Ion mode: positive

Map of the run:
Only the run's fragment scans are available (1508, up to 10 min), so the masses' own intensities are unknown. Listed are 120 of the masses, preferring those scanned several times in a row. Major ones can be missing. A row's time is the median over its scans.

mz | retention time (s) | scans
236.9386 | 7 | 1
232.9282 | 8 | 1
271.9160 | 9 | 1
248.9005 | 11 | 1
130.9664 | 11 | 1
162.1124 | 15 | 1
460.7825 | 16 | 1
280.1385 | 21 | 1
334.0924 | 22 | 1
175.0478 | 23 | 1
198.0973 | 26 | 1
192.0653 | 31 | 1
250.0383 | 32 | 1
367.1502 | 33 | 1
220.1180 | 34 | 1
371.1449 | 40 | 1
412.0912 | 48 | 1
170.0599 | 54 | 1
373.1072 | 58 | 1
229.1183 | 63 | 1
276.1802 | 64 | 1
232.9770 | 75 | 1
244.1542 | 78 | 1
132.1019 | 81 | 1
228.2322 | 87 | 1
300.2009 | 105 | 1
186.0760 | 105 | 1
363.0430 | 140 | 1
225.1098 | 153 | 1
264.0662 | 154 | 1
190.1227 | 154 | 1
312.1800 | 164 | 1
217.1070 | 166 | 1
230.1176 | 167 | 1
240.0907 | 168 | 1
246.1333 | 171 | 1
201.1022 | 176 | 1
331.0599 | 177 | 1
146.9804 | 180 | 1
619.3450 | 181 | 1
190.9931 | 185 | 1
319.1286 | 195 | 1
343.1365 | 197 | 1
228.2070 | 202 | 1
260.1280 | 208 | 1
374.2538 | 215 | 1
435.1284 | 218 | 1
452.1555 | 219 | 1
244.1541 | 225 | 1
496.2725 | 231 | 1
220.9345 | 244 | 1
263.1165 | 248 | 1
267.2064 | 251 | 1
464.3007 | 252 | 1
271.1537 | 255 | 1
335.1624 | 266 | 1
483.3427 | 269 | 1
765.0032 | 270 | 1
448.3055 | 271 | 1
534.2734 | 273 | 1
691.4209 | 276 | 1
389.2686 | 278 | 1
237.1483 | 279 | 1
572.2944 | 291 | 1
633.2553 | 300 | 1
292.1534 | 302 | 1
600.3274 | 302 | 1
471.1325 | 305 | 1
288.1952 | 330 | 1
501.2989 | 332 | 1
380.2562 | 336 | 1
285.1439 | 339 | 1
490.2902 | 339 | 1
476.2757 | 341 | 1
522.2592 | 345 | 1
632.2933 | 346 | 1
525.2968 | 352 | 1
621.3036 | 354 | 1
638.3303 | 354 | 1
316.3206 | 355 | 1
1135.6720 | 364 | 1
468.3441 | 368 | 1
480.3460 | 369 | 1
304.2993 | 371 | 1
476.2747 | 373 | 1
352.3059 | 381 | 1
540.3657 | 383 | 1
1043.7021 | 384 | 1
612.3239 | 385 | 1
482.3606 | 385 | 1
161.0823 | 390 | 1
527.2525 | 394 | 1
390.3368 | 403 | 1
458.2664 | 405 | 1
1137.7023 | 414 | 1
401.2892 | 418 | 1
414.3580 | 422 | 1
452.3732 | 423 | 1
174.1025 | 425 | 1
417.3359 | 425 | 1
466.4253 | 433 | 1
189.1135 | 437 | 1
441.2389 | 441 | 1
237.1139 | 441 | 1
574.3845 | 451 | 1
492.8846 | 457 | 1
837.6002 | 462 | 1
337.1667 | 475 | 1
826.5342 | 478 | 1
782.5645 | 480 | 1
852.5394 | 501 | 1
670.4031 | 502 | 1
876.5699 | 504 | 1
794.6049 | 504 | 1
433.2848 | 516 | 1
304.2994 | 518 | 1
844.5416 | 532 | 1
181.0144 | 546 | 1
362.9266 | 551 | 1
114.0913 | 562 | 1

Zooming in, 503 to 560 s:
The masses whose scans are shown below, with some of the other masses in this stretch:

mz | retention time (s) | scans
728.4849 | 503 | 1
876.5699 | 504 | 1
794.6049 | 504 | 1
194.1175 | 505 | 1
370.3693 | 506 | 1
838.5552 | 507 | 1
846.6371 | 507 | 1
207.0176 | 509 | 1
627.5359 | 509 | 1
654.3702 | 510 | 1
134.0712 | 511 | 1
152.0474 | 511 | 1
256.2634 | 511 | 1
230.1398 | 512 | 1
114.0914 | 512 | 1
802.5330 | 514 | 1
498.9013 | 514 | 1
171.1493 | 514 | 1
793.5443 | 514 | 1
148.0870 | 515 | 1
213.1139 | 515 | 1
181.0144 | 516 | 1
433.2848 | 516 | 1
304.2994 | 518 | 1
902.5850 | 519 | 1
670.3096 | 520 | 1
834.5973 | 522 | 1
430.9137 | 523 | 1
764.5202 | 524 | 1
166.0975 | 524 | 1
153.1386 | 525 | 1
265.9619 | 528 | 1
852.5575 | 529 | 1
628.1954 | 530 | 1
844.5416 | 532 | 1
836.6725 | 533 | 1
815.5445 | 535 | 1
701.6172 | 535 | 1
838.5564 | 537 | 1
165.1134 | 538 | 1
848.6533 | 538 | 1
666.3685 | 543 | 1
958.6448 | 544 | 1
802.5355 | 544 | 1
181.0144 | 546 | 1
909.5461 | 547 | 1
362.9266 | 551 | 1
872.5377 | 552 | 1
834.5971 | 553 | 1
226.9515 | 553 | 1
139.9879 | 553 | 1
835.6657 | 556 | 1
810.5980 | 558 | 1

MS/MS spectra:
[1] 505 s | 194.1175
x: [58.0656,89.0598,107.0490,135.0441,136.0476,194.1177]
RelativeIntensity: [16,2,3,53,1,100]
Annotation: [M]+ of C11H16NO2; best candidate, uncertain: (4-carboxyphenyl)methyl-trimethylazanium, C[N+](C)(C)Cc1ccc(C(=O)O)cc1.
Peak assignments: m/z 194.1177 C11H16NO2+ precursor; m/z 135.0441 C8H7O2+ (C3H9N lost); m/z 107.0490 C7H7O+ (C4H9NO lost); m/z 58.0656 C3H8N+
Candidates for C11H16NO2 [M]+, with the chance of each: (4-carboxyphenyl)methyl-trimethylazanium, C[N+](C)(C)Cc1ccc(C(=O)O)cc1 (58%); (3-carboxyphenyl)methyl-trimethylazanium, C[N+](C)(C)Cc1cccc(C(=O)O)c1 (6%); none of these (36%)

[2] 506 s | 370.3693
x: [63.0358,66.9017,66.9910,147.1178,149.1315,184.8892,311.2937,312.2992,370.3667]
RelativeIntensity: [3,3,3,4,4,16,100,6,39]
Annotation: Ion formula probably C23H48NO2+.
Peak assignments: m/z 370.3667 C23H48NO2+ precursor; m/z 311.2937 C20H39O2+ (C3H9N lost); m/z 147.1178 C11H15+
Candidates for C23H48NO2 [M]+, with the chance of each: Choline stearate, CCCCCCCCCCCCCCCCCC(=O)OCC[N+](C)(C)C (21%); none of these (79%)

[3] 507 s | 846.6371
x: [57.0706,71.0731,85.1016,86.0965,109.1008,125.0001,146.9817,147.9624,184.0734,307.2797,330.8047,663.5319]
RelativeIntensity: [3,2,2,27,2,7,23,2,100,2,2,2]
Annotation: Ion formula probably C48H90NNaO7P+. This ion alone may not settle the call.
Peak assignments: m/z 146.9817 C2H5NaO4P+; m/z 86.0965 C5H12N+

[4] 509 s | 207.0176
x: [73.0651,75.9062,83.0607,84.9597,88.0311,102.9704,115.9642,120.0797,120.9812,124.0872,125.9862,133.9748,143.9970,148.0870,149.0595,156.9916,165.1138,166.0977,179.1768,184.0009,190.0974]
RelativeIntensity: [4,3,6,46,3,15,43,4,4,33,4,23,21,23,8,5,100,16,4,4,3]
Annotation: By mass alone: 83.0607 C4H7N2+.

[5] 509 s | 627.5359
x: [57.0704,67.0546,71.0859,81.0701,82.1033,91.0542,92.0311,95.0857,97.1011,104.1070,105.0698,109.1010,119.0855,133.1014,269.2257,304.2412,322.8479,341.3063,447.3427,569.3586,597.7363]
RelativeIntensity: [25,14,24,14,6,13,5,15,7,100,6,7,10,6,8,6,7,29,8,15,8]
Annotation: Ion formula probably C41H71O4+. This spectrum alone may not be enough to confirm it.
Peak assignments: m/z 341.3063 C21H41O3+; m/z 269.2257 C20H29+; m/z 133.1014 C10H13+; m/z 119.0855 C9H11+; m/z 109.1010 C8H13+; m/z 105.0698 C8H9+; m/z 97.1011 C7H13+; m/z 95.0857 C7H11+; m/z 91.0542 C7H7+; m/z 81.0701 C6H9+; m/z 71.0859 C5H11+; m/z 67.0546 C5H7+; m/z 57.0704 C4H9+

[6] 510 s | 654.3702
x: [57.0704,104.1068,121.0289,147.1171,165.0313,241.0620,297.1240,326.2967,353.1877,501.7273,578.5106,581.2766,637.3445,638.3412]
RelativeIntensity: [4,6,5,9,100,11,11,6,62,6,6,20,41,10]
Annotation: Neutral losses: NH3 to 637.3445. By mass alone: 147.1171 C11H15+, 104.1068 C5H14NO+. Tentative formulas, best first: C41H53NO4P+ 0.12; C34H53N3NaO8+ 0.08.

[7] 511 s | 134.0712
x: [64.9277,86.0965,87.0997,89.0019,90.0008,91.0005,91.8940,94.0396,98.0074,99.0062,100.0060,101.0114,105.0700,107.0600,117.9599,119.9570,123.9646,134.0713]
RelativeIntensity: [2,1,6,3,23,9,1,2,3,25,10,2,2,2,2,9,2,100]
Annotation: Ion formula probably C7H8N3+. This spectrum alone may not be enough to confirm it.

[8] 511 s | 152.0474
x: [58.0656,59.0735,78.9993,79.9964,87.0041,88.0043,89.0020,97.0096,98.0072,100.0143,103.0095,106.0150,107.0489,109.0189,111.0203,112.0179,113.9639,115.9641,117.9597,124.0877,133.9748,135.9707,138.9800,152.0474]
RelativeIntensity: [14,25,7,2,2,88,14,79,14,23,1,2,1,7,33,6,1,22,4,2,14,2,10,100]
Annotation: Ion formula probably C6H11KNO+. This ion alone may not settle the call. Much of the strong signal is not assigned to this ion.

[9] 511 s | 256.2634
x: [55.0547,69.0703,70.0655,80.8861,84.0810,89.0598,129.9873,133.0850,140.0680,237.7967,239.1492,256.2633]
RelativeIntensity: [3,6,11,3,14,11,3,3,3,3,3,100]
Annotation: Ion formula probably C16H34NO+.
Peak assignments: m/z 256.2633 C16H34NO+ precursor; m/z 84.0810 C5H10N+; m/z 70.0655 C4H8N+; m/z 69.0703 C5H9+; m/z 55.0547 C4H7+

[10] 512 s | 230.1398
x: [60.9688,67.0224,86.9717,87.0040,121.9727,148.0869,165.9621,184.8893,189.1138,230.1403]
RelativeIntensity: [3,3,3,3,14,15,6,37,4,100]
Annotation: Ion formula probably C12H16N5+. This ion alone may not settle the call.

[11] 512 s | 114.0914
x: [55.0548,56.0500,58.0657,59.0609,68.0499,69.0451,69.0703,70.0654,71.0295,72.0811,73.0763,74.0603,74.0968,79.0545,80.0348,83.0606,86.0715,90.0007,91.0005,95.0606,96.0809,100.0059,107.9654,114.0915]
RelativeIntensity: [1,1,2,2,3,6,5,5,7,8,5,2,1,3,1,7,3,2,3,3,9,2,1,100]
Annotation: Ion formula C6H12NO+; adduct and structure open.

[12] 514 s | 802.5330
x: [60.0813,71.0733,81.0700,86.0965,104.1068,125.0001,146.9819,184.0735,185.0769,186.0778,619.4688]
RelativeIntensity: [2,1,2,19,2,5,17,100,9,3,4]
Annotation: Ion formula probably C44H78NNaO8P+. Class: Glycerophospholipids.
Peak assignments: m/z 146.9819 C2H5NaO4P+; m/z 86.0965 C5H12N+

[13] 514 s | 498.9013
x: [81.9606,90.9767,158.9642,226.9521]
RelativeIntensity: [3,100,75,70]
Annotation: Reads as salt cluster ion.

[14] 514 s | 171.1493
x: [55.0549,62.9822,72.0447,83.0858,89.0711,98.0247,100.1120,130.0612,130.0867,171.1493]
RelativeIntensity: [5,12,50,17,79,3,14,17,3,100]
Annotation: Ion C9H19N2O+, likely [M+H]+ of C9H18N2O; structure open.
Peak assignments: m/z 171.1493 C9H19N2O+ precursor; m/z 100.1120 C6H14N+ (C3H5NO lost); m/z 89.0711 C3H9N2O+ (C6H10 lost); m/z 83.0858 C6H11+ (C3H8N2O lost); m/z 72.0447 C3H6NO+ (C6H13N lost); m/z 55.0549 C4H7+
Candidates for C9H18N2O [M+H]+, with the chance of each: 3-Cyclohexyl-1,1-dimethylurea, CN(C)C(=O)NC1CCCCC1 (27%); none of these (73%)

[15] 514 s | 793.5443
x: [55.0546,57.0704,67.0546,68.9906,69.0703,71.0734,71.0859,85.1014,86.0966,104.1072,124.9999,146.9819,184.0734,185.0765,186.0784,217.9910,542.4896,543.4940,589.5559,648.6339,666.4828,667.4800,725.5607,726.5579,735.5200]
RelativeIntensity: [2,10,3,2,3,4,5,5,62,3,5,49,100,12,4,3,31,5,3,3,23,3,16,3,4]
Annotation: By mass alone: 86.0966 C5H12N+, 71.0859 C5H11+, 57.0704 C4H9+.

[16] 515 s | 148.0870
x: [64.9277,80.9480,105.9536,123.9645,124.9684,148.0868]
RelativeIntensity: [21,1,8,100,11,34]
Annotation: Ion formula probably C8H10N3+. This spectrum alone may not be enough to confirm it. Much of the strong signal is not assigned to this ion.

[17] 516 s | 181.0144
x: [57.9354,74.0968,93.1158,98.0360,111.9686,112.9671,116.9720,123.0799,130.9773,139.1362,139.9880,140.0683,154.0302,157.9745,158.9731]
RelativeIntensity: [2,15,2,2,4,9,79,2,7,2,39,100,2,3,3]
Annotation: Reads as inorganic or metal-containing ion.

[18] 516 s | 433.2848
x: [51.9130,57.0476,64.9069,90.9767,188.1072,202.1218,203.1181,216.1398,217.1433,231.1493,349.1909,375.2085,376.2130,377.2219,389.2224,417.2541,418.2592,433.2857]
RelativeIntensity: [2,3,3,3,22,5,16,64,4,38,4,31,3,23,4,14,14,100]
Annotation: Ion formula C28H37N2O2+; adduct and structure open. Class: Quinolines and derivatives.
Peak assignments: m/z 433.2857 C28H37N2O2+ precursor; m/z 417.2541 C27H33N2O2+ (CH4 lost); m/z 389.2224 C25H29N2O2+ (C3H8 lost); m/z 377.2219 C24H29N2O2+ (C4H8 lost); m/z 349.1909 C22H25N2O2+ (C6H12 lost); m/z 231.1493 C14H19N2O+; m/z 203.1181 C12H15N2O+; m/z 202.1218 C13H16NO+; m/z 188.1072 C12H14NO+

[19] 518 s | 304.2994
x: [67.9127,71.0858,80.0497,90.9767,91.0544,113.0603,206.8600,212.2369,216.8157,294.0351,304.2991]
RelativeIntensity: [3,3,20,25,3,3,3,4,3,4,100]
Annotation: [M]+ of C21H38N; probably Cetylpyridinium, CCCCCCCCCCCCCCCC[n+]1ccccc1 or a near isomer.

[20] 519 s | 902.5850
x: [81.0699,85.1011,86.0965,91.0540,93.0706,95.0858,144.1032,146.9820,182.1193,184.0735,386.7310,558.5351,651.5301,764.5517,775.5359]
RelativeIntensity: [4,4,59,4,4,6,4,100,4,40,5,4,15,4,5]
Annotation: Ion formula probably C49H86NNaO10P+. This ion alone may not settle the call.
Peak assignments: m/z 146.9820 C2H5NaO4P+; m/z 95.0858 C7H11+; m/z 93.0706 C7H9+; m/z 86.0965 C5H12N+; m/z 81.0699 C6H9+

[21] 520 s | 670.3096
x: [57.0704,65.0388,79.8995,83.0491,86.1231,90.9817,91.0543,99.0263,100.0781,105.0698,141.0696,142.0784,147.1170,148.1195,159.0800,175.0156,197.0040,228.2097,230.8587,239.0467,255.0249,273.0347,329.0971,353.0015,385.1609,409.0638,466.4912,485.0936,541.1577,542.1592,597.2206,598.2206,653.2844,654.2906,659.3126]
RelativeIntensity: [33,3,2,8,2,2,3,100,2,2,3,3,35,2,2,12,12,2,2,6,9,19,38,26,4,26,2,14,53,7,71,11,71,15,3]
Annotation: Neutral losses: NH3 to 653.2844. By mass alone: 147.1170 C11H15+, 83.0491 C5H7O+, 57.0704 C4H9+.

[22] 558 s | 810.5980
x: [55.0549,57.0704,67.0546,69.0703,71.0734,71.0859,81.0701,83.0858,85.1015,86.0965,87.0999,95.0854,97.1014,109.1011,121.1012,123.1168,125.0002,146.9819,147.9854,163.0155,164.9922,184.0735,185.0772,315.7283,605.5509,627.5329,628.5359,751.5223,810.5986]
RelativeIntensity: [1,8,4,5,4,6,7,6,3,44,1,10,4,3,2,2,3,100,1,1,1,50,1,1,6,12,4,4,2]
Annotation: Ion formula probably C46H85NO8P+. Class: Glycerophospholipids. A better scan would help confirm this.
Peak assignments: m/z 810.5986 C46H85NO8P+ precursor; m/z 627.5329 C41H71O4+; m/z 605.5509 C39H73O4+; m/z 184.0735 C5H15NO4P+; m/z 97.1014 C7H13+; m/z 95.0854 C7H11+; m/z 86.0965 C5H12N+; m/z 83.0858 C6H11+; m/z 81.0701 C6H9+; m/z 71.0859 C5H11+; m/z 69.0703 C5H9+; m/z 67.0546 C5H7+; m/z 57.0704 C4H9+

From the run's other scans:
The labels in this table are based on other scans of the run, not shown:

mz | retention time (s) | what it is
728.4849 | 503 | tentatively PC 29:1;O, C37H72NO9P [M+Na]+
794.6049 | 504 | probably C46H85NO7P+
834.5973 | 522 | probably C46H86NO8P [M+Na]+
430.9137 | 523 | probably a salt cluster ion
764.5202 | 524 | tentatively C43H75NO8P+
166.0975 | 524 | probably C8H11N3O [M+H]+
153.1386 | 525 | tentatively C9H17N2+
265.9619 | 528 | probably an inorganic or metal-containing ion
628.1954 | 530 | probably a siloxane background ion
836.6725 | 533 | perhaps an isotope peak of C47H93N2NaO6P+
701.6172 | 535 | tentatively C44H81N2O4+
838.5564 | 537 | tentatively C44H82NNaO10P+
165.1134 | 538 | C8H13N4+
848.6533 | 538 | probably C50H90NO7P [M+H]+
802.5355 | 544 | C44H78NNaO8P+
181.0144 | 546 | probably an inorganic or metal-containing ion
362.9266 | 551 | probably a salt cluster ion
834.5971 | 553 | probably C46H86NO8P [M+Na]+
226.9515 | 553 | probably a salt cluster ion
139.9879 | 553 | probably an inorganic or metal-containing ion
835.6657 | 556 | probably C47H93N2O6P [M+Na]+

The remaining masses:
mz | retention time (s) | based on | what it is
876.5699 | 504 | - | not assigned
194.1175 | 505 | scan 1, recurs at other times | tentatively (4-carboxyphenyl)methyl-trimethylazanium, C11H16NO2 [M]+, usually a lab contaminant (perhaps background, or a peak's tail)
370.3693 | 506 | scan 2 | tentatively C23H48NO2+
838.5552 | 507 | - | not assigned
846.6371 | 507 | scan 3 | tentatively C48H90NNaO7P+
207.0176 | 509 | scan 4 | not assigned
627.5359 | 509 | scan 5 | tentatively C41H71O4+
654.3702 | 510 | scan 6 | not assigned
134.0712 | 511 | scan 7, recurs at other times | tentatively C7H8N3+ (perhaps background, or a peak's tail)
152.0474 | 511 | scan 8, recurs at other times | tentatively C6H11KNO+ (the spectrum may be mixed) (perhaps background, or a peak's tail)
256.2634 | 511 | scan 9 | tentatively C16H34NO+
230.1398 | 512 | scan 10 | tentatively C12H16N5+
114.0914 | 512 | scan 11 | probably C6H12NO+
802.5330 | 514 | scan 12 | tentatively C44H78NNaO8P+
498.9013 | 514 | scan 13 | probably a salt cluster ion
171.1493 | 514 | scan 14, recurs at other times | probably C9H18N2O [M+H]+ (perhaps background, or a peak's tail)
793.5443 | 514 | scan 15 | not assigned
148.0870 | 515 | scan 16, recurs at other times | tentatively C8H10N3+ (the spectrum may be mixed) (perhaps background, or a peak's tail)
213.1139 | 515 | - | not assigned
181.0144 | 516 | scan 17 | probably an inorganic or metal-containing ion
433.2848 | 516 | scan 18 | C28H37N2O2+
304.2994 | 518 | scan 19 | likely Cetylpyridinium or an isomer, C21H38N [M]+, usually a lab contaminant
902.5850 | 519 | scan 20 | tentatively C49H86NNaO10P+
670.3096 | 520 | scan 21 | not assigned
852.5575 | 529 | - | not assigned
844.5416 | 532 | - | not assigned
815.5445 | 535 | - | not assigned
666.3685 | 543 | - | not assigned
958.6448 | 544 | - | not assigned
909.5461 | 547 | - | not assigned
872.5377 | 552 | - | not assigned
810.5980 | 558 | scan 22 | tentatively C46H85NO8P+